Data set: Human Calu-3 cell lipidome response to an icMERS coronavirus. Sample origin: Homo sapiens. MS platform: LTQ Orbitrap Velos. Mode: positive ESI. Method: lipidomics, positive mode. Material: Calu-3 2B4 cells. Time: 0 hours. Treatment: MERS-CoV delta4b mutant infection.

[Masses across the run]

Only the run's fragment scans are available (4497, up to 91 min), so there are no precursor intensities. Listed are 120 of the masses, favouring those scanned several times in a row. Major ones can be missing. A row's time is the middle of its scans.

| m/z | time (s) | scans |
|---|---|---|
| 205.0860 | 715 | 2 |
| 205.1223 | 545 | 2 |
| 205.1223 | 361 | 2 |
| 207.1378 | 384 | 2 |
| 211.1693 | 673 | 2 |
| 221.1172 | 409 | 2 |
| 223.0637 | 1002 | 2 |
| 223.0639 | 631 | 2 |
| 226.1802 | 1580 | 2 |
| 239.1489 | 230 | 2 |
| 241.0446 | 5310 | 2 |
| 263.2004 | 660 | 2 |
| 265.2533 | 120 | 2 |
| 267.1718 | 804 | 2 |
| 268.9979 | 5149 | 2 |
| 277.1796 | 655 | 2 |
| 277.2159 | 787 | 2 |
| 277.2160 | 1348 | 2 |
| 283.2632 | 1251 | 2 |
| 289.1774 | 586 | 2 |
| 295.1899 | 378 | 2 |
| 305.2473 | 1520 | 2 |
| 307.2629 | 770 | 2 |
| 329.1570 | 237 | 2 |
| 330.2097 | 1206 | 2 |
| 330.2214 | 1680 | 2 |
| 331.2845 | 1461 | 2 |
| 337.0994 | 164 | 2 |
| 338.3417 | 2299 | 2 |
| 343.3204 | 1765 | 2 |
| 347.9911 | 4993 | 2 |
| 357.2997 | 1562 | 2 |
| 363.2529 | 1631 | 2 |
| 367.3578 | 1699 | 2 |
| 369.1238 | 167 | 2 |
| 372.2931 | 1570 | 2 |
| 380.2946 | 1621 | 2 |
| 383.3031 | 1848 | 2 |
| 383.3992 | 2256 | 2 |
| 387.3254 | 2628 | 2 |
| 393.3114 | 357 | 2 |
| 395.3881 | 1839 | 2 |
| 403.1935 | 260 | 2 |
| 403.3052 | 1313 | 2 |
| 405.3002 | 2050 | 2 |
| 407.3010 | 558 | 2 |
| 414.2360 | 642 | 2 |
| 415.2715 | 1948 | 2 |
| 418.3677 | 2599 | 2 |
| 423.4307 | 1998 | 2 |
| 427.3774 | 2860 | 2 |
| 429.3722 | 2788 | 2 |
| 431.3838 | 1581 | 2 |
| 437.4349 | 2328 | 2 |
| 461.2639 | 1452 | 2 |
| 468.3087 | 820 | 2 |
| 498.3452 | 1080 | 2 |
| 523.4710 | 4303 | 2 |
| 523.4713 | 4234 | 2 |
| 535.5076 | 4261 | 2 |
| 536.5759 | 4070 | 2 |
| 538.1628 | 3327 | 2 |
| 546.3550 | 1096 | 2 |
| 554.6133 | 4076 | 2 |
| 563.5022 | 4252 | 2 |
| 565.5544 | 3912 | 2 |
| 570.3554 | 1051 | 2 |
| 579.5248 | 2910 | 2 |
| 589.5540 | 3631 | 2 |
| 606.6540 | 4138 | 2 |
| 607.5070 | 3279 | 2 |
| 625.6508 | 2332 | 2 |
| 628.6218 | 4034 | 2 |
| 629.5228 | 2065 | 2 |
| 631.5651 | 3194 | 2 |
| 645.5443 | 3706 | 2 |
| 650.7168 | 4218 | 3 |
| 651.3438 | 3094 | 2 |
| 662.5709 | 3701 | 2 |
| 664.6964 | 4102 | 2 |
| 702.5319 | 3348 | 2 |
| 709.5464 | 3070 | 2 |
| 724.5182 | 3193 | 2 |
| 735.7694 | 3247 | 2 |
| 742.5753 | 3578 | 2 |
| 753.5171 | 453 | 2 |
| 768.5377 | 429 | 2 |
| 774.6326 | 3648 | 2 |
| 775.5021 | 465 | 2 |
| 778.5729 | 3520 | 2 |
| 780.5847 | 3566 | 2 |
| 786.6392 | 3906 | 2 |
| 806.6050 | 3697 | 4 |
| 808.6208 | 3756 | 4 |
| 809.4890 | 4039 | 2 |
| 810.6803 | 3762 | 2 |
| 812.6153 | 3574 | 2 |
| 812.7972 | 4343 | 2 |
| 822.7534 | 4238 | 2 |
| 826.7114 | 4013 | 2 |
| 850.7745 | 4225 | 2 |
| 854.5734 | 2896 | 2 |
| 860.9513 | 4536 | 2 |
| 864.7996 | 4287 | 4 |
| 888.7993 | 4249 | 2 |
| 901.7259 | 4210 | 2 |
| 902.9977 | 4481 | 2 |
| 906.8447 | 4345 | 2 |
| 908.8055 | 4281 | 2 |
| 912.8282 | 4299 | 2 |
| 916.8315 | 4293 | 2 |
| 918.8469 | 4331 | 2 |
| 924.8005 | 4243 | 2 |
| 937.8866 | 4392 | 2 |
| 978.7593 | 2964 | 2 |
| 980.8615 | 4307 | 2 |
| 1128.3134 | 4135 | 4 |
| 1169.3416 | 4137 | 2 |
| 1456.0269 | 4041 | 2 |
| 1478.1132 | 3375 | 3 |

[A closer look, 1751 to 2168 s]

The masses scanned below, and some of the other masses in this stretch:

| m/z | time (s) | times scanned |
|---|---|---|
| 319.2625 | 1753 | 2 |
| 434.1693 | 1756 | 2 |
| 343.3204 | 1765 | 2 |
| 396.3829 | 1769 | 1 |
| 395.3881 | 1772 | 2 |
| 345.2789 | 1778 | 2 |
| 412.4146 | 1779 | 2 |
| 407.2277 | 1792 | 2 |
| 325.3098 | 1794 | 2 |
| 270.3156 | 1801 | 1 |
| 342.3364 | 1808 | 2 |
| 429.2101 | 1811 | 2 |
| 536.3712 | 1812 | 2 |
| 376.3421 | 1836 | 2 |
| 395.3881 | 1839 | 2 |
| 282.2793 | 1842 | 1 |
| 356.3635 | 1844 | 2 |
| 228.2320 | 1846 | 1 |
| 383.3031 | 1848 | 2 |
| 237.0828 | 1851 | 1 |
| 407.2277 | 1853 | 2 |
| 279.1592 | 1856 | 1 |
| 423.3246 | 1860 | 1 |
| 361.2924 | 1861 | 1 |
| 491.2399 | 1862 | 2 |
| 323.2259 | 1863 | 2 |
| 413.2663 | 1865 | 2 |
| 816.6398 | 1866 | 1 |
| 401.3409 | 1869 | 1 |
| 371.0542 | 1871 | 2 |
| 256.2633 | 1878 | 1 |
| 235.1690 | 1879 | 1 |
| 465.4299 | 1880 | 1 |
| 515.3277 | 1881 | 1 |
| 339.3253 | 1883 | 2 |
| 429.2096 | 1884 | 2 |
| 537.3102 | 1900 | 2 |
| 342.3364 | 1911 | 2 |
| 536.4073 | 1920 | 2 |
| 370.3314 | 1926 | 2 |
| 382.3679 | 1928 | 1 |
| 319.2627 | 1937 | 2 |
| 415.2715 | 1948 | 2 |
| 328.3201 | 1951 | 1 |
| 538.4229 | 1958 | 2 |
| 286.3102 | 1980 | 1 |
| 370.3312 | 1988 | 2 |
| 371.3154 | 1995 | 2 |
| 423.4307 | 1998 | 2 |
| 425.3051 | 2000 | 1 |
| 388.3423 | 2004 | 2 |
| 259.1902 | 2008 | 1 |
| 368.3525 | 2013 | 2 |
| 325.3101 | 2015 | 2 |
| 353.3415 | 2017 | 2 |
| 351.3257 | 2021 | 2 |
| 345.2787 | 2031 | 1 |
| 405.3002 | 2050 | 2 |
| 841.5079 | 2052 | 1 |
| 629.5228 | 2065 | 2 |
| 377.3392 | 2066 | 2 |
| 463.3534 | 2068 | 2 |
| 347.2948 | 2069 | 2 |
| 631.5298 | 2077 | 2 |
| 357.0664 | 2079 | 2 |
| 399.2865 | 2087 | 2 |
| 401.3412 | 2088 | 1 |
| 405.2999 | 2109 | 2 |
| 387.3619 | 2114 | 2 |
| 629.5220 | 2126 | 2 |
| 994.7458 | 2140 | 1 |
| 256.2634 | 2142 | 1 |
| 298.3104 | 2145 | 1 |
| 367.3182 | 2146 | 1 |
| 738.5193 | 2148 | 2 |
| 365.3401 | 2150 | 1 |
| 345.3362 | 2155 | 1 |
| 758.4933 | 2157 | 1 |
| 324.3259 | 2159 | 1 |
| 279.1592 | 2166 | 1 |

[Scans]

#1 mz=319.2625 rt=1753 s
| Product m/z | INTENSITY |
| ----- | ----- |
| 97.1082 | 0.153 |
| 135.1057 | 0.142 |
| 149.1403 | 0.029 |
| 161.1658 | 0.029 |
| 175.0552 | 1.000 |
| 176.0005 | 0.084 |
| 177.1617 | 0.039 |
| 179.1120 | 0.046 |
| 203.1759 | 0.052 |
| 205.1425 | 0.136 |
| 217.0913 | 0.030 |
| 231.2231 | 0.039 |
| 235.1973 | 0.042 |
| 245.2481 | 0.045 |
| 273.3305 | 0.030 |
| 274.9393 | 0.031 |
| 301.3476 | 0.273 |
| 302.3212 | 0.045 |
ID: Tentative composition C21H35O2+.

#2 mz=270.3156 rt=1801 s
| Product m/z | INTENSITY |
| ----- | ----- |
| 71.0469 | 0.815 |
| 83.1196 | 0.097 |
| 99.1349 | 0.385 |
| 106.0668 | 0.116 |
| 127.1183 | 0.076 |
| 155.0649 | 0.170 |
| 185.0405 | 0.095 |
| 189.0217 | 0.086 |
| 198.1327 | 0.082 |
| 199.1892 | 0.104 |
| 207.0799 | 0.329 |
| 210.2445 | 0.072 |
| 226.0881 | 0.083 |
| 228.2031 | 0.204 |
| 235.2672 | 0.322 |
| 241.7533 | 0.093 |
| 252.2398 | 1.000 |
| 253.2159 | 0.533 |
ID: Tentative composition C18H40N+. Much of the strong signal is not assigned to this ion.

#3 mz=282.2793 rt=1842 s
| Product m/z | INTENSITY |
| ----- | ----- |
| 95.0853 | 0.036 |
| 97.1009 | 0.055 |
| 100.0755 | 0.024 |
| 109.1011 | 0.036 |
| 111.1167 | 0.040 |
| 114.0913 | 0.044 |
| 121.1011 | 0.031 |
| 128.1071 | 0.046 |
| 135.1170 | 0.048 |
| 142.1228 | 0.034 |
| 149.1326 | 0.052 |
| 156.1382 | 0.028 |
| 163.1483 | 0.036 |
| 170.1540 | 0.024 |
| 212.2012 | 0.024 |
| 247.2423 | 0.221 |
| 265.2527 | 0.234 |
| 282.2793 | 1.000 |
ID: A weak lead: FA 18:1 amide, C18H35NO, [M+H]+.
Peak formulas, by exact mass:
95.0853 C7H11+ (loss of C11H25NO)
97.1009 C7H13+ (loss of C11H23NO)
100.0755 C5H10NO+ (loss of C13H26)
109.1011 C8H13+ (loss of C10H23NO)
111.1167 C8H15+ (loss of C10H21NO)
114.0913 C6H12NO+ (loss of C12H24)
121.1011 C9H13+
128.1071 C7H14NO+ (loss of C11H22)
135.1170 C10H15+
142.1228 C8H16NO+ (loss of C10H20)
149.1326 C11H17+
156.1382 C9H18NO+ (loss of C9H18)
170.1540 C10H20NO+ (loss of C8H16)
212.2012 C13H26NO+ (loss of C5H10)
247.2423 C18H31+ (loss of H2O + NH3)
265.2527 C18H33O+ (loss of NH3)
282.2793 precursor

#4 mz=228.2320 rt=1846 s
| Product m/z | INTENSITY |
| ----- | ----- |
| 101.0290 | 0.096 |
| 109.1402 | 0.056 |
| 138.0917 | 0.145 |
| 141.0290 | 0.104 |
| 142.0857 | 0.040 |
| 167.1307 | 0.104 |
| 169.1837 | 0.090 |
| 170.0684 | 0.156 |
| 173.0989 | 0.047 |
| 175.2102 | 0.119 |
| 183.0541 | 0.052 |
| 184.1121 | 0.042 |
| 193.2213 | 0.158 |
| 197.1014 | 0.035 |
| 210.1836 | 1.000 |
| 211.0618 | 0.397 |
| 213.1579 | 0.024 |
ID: Tentative composition C14H30NO+. This scan alone may not settle the call. Much of the strong signal is not assigned to this ion.

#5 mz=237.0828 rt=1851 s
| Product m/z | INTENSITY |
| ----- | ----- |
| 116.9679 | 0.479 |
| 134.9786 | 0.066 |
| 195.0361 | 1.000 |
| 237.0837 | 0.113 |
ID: Likely inorganic or metal-containing ion.

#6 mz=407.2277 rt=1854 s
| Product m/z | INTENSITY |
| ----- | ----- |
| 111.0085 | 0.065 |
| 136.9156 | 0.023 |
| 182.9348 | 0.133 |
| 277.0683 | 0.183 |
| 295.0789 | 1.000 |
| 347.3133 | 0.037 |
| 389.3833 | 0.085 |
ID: The ion is C20H39O4S2+. This scan alone may not settle the call. Much of the strong signal is not assigned to this ion.

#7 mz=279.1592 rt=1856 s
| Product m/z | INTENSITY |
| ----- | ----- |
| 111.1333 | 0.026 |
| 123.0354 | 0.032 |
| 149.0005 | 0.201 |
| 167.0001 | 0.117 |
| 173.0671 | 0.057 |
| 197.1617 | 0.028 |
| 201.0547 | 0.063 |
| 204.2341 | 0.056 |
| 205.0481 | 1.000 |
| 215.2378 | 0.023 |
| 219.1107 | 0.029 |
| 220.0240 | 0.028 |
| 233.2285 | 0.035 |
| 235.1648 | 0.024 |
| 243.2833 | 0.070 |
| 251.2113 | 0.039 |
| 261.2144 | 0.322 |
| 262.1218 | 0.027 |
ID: The ion is C16H23O4+. This scan alone may not settle the call. Much of the strong signal is not assigned to this ion.

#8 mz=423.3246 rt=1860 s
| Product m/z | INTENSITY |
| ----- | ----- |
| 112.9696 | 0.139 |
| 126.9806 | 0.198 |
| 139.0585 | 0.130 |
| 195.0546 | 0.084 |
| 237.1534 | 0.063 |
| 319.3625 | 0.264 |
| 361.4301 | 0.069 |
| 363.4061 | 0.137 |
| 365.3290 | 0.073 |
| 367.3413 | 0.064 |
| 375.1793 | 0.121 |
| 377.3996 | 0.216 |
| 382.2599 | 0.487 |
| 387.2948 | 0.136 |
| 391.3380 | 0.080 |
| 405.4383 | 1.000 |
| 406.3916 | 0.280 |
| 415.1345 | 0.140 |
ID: Tentative composition C27H44NaO2+. Another ion of the same compound would help confirm this. Much of the strong signal is not assigned to this ion.

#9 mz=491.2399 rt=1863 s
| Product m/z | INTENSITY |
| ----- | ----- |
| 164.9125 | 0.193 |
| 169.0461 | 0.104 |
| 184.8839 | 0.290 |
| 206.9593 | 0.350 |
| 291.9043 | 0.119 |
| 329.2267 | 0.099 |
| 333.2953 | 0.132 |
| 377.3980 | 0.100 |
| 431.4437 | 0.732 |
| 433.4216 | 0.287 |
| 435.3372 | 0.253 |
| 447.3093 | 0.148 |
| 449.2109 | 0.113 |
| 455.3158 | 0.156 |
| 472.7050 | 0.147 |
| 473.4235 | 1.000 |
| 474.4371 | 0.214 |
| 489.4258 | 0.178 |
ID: Tentative composition C25H35N2O8+. This scan alone may not settle the call. Much of the strong signal is not assigned to this ion.

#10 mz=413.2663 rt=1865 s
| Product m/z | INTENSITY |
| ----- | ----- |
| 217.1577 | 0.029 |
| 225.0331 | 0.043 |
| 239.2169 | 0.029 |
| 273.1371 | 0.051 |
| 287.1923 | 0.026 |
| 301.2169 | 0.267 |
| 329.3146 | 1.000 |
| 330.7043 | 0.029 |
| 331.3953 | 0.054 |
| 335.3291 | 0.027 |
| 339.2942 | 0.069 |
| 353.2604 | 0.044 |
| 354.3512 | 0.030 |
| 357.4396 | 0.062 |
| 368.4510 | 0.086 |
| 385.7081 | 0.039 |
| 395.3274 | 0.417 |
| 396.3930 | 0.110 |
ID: The ion is C24H38NaO4+. This scan alone may not settle the call. Much of the strong signal is not assigned to this ion.

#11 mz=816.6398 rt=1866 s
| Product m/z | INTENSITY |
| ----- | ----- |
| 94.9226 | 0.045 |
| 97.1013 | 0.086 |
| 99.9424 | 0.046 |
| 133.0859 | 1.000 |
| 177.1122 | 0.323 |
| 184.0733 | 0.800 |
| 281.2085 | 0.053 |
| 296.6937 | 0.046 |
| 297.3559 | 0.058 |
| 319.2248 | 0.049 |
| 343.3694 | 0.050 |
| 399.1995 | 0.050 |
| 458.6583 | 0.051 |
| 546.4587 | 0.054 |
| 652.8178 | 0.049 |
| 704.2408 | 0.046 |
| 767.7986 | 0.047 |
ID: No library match. No confident formula. Low-mass fragments fit 133.0859 C6H13O3+, 97.1013 C7H13+. Possible markers: 133.0859 (polyethylene glycol unit).

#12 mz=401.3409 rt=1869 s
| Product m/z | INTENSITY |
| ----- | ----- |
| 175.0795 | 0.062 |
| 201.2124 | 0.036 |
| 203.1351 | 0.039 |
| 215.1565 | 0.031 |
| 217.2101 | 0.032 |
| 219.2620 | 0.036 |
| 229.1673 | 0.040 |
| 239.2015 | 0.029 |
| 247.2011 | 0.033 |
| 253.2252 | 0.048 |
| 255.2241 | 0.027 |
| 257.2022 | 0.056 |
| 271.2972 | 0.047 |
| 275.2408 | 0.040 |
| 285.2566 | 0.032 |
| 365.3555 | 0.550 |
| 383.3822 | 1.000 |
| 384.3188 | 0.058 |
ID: The ion is C27H45O2+. This scan alone may not settle the call. Much of the strong signal is not assigned to this ion.

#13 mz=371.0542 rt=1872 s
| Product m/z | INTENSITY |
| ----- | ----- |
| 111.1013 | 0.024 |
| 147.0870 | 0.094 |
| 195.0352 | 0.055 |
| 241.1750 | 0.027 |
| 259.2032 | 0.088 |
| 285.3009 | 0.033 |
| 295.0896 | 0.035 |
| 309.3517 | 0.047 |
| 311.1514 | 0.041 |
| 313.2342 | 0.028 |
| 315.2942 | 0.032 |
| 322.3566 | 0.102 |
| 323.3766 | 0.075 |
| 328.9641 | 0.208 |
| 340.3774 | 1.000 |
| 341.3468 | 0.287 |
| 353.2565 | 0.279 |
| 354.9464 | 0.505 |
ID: Likely metal adduct ion. This scan alone may not settle the call.

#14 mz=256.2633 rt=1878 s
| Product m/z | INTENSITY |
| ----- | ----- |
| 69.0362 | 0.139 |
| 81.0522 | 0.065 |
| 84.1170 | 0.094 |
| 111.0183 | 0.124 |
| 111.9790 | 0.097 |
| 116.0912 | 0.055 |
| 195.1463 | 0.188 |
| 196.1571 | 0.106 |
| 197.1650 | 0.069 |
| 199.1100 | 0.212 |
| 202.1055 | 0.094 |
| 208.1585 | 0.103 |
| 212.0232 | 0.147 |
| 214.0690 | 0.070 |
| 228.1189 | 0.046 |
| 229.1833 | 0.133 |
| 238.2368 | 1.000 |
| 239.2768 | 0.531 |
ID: Tentative composition C16H34NO+. This scan alone may not settle the call. Much of the strong signal is not assigned to this ion.

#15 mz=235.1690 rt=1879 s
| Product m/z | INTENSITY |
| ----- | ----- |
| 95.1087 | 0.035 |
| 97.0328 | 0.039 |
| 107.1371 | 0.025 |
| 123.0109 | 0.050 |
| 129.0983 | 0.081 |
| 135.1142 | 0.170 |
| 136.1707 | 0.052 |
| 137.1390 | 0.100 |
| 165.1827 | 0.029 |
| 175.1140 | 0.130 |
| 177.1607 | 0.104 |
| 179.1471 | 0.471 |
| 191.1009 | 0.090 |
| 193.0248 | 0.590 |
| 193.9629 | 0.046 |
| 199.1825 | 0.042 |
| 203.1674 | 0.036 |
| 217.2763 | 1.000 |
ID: Tentative composition C15H23O2+. This scan alone may not settle the call. Much of the strong signal is not assigned to this ion.

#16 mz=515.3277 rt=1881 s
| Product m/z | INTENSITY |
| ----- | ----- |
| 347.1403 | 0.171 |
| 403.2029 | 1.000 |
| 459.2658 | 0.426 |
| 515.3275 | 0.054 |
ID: Likely formula C31H47O4P ([M+H]+, ion C31H48O4P+).
Peak formulas, by exact mass:
347.1403 C19H24O4P+ (loss of C12H24)
403.2029 C23H32O4P+ (loss of C8H16)
459.2658 C27H40O4P+ (loss of C4H8)
515.3275 precursor

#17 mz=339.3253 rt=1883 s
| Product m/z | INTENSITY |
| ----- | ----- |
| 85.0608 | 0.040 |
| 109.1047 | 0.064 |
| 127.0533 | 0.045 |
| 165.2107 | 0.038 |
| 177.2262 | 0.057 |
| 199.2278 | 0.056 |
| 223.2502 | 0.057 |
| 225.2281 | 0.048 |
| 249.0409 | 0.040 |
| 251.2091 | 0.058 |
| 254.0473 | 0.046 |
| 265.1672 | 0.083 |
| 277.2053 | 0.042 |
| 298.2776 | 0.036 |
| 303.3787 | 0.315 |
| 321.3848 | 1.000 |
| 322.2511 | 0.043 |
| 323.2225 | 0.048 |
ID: The ion is C22H43O2+. This scan alone may not settle the call. Much of the strong signal is not assigned to this ion.

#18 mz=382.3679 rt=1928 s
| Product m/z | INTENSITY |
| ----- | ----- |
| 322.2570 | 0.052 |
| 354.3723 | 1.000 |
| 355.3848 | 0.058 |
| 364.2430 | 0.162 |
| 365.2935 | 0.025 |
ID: Tentative composition C24H48NO2+.
Peak formulas, by exact mass:
354.3723 C23H48NO+ (loss of CO)

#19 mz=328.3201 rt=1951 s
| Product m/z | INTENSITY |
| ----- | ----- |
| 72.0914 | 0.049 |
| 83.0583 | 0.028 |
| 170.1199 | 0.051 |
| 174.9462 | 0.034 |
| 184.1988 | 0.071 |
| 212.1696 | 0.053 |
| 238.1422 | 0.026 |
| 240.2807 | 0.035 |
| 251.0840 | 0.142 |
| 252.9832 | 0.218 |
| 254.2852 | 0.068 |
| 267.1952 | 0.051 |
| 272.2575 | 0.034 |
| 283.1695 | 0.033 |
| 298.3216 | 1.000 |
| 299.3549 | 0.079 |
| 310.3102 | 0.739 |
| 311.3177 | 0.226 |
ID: The ion is C20H42NO2+.

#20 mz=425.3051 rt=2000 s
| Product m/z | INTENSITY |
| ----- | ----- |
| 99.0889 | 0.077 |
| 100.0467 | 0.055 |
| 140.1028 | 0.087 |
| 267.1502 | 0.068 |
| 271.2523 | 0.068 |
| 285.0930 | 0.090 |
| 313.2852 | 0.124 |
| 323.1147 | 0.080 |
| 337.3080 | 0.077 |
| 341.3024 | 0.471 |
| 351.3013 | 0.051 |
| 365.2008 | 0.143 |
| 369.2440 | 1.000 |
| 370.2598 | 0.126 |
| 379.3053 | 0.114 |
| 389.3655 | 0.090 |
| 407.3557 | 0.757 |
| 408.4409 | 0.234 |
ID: Tentative composition C28H41O3+. Much of the strong signal is not assigned to this ion.

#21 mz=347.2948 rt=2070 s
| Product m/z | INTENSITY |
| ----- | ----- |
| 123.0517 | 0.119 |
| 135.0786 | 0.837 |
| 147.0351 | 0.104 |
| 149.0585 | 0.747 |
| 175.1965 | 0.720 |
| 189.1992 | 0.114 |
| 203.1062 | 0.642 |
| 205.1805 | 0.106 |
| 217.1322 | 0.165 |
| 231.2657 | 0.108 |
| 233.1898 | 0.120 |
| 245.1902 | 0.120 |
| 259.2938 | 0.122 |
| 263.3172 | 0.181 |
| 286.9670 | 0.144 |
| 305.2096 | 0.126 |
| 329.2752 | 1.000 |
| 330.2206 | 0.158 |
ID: The ion is C23H39O2+. This scan alone may not settle the call. Much of the strong signal is not assigned to this ion.

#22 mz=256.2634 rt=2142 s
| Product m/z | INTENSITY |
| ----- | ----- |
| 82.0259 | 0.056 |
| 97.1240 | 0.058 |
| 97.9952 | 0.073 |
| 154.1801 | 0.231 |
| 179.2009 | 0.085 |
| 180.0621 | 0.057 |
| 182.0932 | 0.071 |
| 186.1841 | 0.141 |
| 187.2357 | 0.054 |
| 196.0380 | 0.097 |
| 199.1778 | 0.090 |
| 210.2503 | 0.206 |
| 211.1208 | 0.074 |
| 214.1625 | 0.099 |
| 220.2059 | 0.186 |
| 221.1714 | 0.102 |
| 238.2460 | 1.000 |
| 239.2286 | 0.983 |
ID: Tentative composition C16H34NO+. Much of the strong signal is not assigned to this ion.

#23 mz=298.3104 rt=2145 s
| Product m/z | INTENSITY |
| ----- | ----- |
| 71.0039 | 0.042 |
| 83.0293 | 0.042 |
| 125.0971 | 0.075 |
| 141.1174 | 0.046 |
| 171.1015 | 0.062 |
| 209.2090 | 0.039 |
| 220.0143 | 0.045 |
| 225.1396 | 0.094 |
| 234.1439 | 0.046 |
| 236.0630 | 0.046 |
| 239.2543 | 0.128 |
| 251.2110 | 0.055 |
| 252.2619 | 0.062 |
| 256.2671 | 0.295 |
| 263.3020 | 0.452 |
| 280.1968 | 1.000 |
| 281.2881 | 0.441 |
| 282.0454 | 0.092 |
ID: Tentative composition C19H40NO+. Much of the strong signal is not assigned to this ion.

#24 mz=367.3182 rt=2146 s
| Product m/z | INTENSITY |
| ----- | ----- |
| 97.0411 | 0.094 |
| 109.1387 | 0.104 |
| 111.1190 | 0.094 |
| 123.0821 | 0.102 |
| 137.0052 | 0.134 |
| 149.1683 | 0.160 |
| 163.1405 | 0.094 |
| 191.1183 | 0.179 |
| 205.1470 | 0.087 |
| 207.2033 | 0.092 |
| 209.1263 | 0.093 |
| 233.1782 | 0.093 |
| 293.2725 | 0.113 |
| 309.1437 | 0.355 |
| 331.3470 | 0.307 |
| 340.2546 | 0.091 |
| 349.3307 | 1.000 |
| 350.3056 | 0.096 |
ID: Tentative composition C21H44NaO3+. Another ion of the same compound would help confirm this. Much of the strong signal is not assigned to this ion.

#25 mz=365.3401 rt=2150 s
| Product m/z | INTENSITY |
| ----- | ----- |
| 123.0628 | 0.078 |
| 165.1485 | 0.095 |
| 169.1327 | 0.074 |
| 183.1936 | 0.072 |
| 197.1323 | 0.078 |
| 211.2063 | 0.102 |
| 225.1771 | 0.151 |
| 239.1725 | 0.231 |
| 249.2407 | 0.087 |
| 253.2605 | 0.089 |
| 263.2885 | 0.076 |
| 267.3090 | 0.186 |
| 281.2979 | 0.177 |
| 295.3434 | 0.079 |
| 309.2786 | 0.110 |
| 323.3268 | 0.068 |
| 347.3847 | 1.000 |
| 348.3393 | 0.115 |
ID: Tentative composition C24H45O2+. This scan alone may not settle the call. Much of the strong signal is not assigned to this ion.

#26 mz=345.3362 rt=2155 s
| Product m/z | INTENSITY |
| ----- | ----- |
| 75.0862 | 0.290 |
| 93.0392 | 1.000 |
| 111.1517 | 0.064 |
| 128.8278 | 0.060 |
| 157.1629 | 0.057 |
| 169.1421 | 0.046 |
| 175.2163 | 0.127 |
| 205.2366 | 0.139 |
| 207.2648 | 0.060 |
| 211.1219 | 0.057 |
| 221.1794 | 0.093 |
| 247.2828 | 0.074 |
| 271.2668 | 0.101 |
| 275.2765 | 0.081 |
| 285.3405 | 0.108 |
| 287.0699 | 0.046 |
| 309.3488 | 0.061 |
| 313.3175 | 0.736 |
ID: Tentative composition C21H45O3+. Much of the strong signal is not assigned to this ion.

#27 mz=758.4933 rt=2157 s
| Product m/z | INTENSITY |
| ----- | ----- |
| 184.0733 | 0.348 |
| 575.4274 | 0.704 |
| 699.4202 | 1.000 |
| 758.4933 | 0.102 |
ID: A weak lead: PC 30:1;O2, C38H74NO10P, [M+Na]+.
Peak formulas, by exact mass:
575.4274 C33H60NaO6+ (loss of C5H14NO4P)
699.4202 C35H65NaO10P+ (loss of C3H9N)
758.4933 precursor

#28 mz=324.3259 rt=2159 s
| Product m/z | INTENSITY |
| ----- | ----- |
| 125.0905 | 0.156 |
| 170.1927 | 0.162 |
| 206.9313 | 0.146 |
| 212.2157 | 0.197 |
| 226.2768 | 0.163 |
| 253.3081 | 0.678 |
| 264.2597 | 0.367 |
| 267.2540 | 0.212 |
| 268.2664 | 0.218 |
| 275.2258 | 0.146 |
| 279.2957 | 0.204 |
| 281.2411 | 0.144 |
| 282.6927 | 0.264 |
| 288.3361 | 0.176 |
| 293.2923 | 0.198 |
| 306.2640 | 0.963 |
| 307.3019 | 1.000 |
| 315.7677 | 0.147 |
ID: The ion is C21H42NO+. This scan alone may not settle the call.

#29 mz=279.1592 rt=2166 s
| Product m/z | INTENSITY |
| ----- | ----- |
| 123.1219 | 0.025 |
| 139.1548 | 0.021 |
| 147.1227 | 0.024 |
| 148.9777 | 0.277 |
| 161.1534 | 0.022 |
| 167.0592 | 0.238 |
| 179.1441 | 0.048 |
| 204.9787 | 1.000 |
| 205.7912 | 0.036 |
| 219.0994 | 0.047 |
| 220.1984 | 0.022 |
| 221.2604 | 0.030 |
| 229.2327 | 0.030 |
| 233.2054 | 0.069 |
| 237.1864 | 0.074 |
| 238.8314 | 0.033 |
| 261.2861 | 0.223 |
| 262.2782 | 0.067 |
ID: The ion is C16H23O4+. This scan alone may not settle the call. Much of the strong signal is not assigned to this ion.

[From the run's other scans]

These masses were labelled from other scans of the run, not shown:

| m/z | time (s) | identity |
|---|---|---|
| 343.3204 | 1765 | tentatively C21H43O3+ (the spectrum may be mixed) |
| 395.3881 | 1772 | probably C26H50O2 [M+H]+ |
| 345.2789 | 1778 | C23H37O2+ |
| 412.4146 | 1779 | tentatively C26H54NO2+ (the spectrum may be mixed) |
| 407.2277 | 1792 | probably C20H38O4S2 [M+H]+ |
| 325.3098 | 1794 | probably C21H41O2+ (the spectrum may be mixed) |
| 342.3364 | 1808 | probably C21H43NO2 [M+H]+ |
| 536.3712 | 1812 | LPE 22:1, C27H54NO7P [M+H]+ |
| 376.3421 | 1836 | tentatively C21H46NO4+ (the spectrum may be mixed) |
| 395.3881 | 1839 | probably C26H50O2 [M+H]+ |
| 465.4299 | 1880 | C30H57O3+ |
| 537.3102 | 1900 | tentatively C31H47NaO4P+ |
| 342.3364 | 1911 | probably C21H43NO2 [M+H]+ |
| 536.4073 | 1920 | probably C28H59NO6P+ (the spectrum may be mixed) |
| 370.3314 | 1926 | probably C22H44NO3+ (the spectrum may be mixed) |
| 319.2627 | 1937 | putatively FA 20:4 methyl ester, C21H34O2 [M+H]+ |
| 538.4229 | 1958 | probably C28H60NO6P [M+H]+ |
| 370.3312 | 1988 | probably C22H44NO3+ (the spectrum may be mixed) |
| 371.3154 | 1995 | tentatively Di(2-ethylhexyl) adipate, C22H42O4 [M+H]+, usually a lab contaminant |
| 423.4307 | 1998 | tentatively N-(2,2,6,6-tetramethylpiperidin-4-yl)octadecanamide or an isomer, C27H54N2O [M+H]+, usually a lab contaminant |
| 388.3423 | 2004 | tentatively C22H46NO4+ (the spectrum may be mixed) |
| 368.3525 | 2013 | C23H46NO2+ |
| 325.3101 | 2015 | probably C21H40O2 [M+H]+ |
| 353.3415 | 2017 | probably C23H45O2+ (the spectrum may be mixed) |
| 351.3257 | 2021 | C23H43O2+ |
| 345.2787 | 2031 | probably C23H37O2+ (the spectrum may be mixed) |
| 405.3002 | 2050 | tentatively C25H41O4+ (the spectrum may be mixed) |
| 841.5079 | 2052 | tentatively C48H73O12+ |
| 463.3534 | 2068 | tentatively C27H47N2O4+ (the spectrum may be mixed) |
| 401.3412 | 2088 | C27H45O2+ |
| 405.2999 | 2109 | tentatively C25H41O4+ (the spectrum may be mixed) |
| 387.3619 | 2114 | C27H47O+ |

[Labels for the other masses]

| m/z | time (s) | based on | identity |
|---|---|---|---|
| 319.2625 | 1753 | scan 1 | tentatively C21H35O2+ |
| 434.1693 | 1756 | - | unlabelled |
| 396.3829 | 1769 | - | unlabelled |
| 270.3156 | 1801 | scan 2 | tentatively C18H40N+ (the spectrum may be mixed) |
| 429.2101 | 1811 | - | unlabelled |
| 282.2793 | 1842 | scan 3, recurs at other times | tentatively FA 18:1 amide, C18H35NO [M+H]+, usually a lab contaminant (perhaps background, or a peak's tail) |
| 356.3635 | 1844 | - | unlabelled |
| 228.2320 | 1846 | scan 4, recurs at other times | tentatively C14H30NO+ (the spectrum may be mixed) (perhaps background, or a peak's tail) |
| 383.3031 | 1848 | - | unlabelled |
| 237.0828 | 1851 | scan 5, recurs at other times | probably an inorganic or metal-containing ion (perhaps background, or a peak's tail) |
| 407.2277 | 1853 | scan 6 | probably C20H39O4S2+ (the spectrum may be mixed) |
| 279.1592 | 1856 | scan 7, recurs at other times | probably C16H23O4+ (the spectrum may be mixed) (perhaps background, or a peak's tail) |
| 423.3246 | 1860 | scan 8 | tentatively C27H44NaO2+ (the spectrum may be mixed) |
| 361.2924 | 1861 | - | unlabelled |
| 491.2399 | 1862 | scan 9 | tentatively C25H35N2O8+ (the spectrum may be mixed) |
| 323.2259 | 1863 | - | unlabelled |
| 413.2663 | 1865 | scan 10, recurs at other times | probably C24H38NaO4+ (the spectrum may be mixed) (perhaps background, or a peak's tail) |
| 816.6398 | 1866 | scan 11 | unlabelled |
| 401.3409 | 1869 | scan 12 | probably C27H45O2+ (the spectrum may be mixed) |
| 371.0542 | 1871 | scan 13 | probably a metal adduct ion |
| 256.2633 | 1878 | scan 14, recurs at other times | tentatively C16H34NO+ (the spectrum may be mixed) (perhaps background, or a peak's tail) |
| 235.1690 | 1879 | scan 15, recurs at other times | tentatively C15H23O2+ (the spectrum may be mixed) (perhaps background, or a peak's tail) |
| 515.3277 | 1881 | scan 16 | probably C31H47O4P [M+H]+ |
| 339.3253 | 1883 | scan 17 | probably C22H43O2+ (the spectrum may be mixed) |
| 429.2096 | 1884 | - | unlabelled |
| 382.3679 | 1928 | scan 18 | tentatively C24H48NO2+ |
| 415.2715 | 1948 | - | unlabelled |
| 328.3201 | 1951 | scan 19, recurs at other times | probably C20H42NO2+ (perhaps background, or a peak's tail) |
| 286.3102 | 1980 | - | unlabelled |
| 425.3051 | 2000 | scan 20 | tentatively C28H41O3+ (the spectrum may be mixed) |
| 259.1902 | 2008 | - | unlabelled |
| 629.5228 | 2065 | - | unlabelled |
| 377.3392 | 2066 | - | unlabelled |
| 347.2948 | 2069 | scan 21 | probably C23H39O2+ (the spectrum may be mixed) |
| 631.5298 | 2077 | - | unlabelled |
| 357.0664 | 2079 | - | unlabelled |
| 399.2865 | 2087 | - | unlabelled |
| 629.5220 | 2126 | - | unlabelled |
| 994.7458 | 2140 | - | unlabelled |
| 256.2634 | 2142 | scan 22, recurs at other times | tentatively C16H34NO+ (the spectrum may be mixed) (perhaps background, or a peak's tail) |
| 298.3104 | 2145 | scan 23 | tentatively C19H40NO+ (the spectrum may be mixed) |
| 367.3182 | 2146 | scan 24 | tentatively C21H44NaO3+ (the spectrum may be mixed) |
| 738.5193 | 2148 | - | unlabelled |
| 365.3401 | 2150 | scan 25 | tentatively C24H45O2+ (the spectrum may be mixed) |
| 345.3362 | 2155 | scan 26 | tentatively C21H45O3+ (the spectrum may be mixed) |
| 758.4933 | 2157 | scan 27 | tentatively PC 30:1;O2, C38H74NO10P [M+Na]+ |
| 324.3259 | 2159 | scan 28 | probably C21H42NO+ |
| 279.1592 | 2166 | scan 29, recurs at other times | probably C16H23O4+ (the spectrum may be mixed) (perhaps background, or a peak's tail) |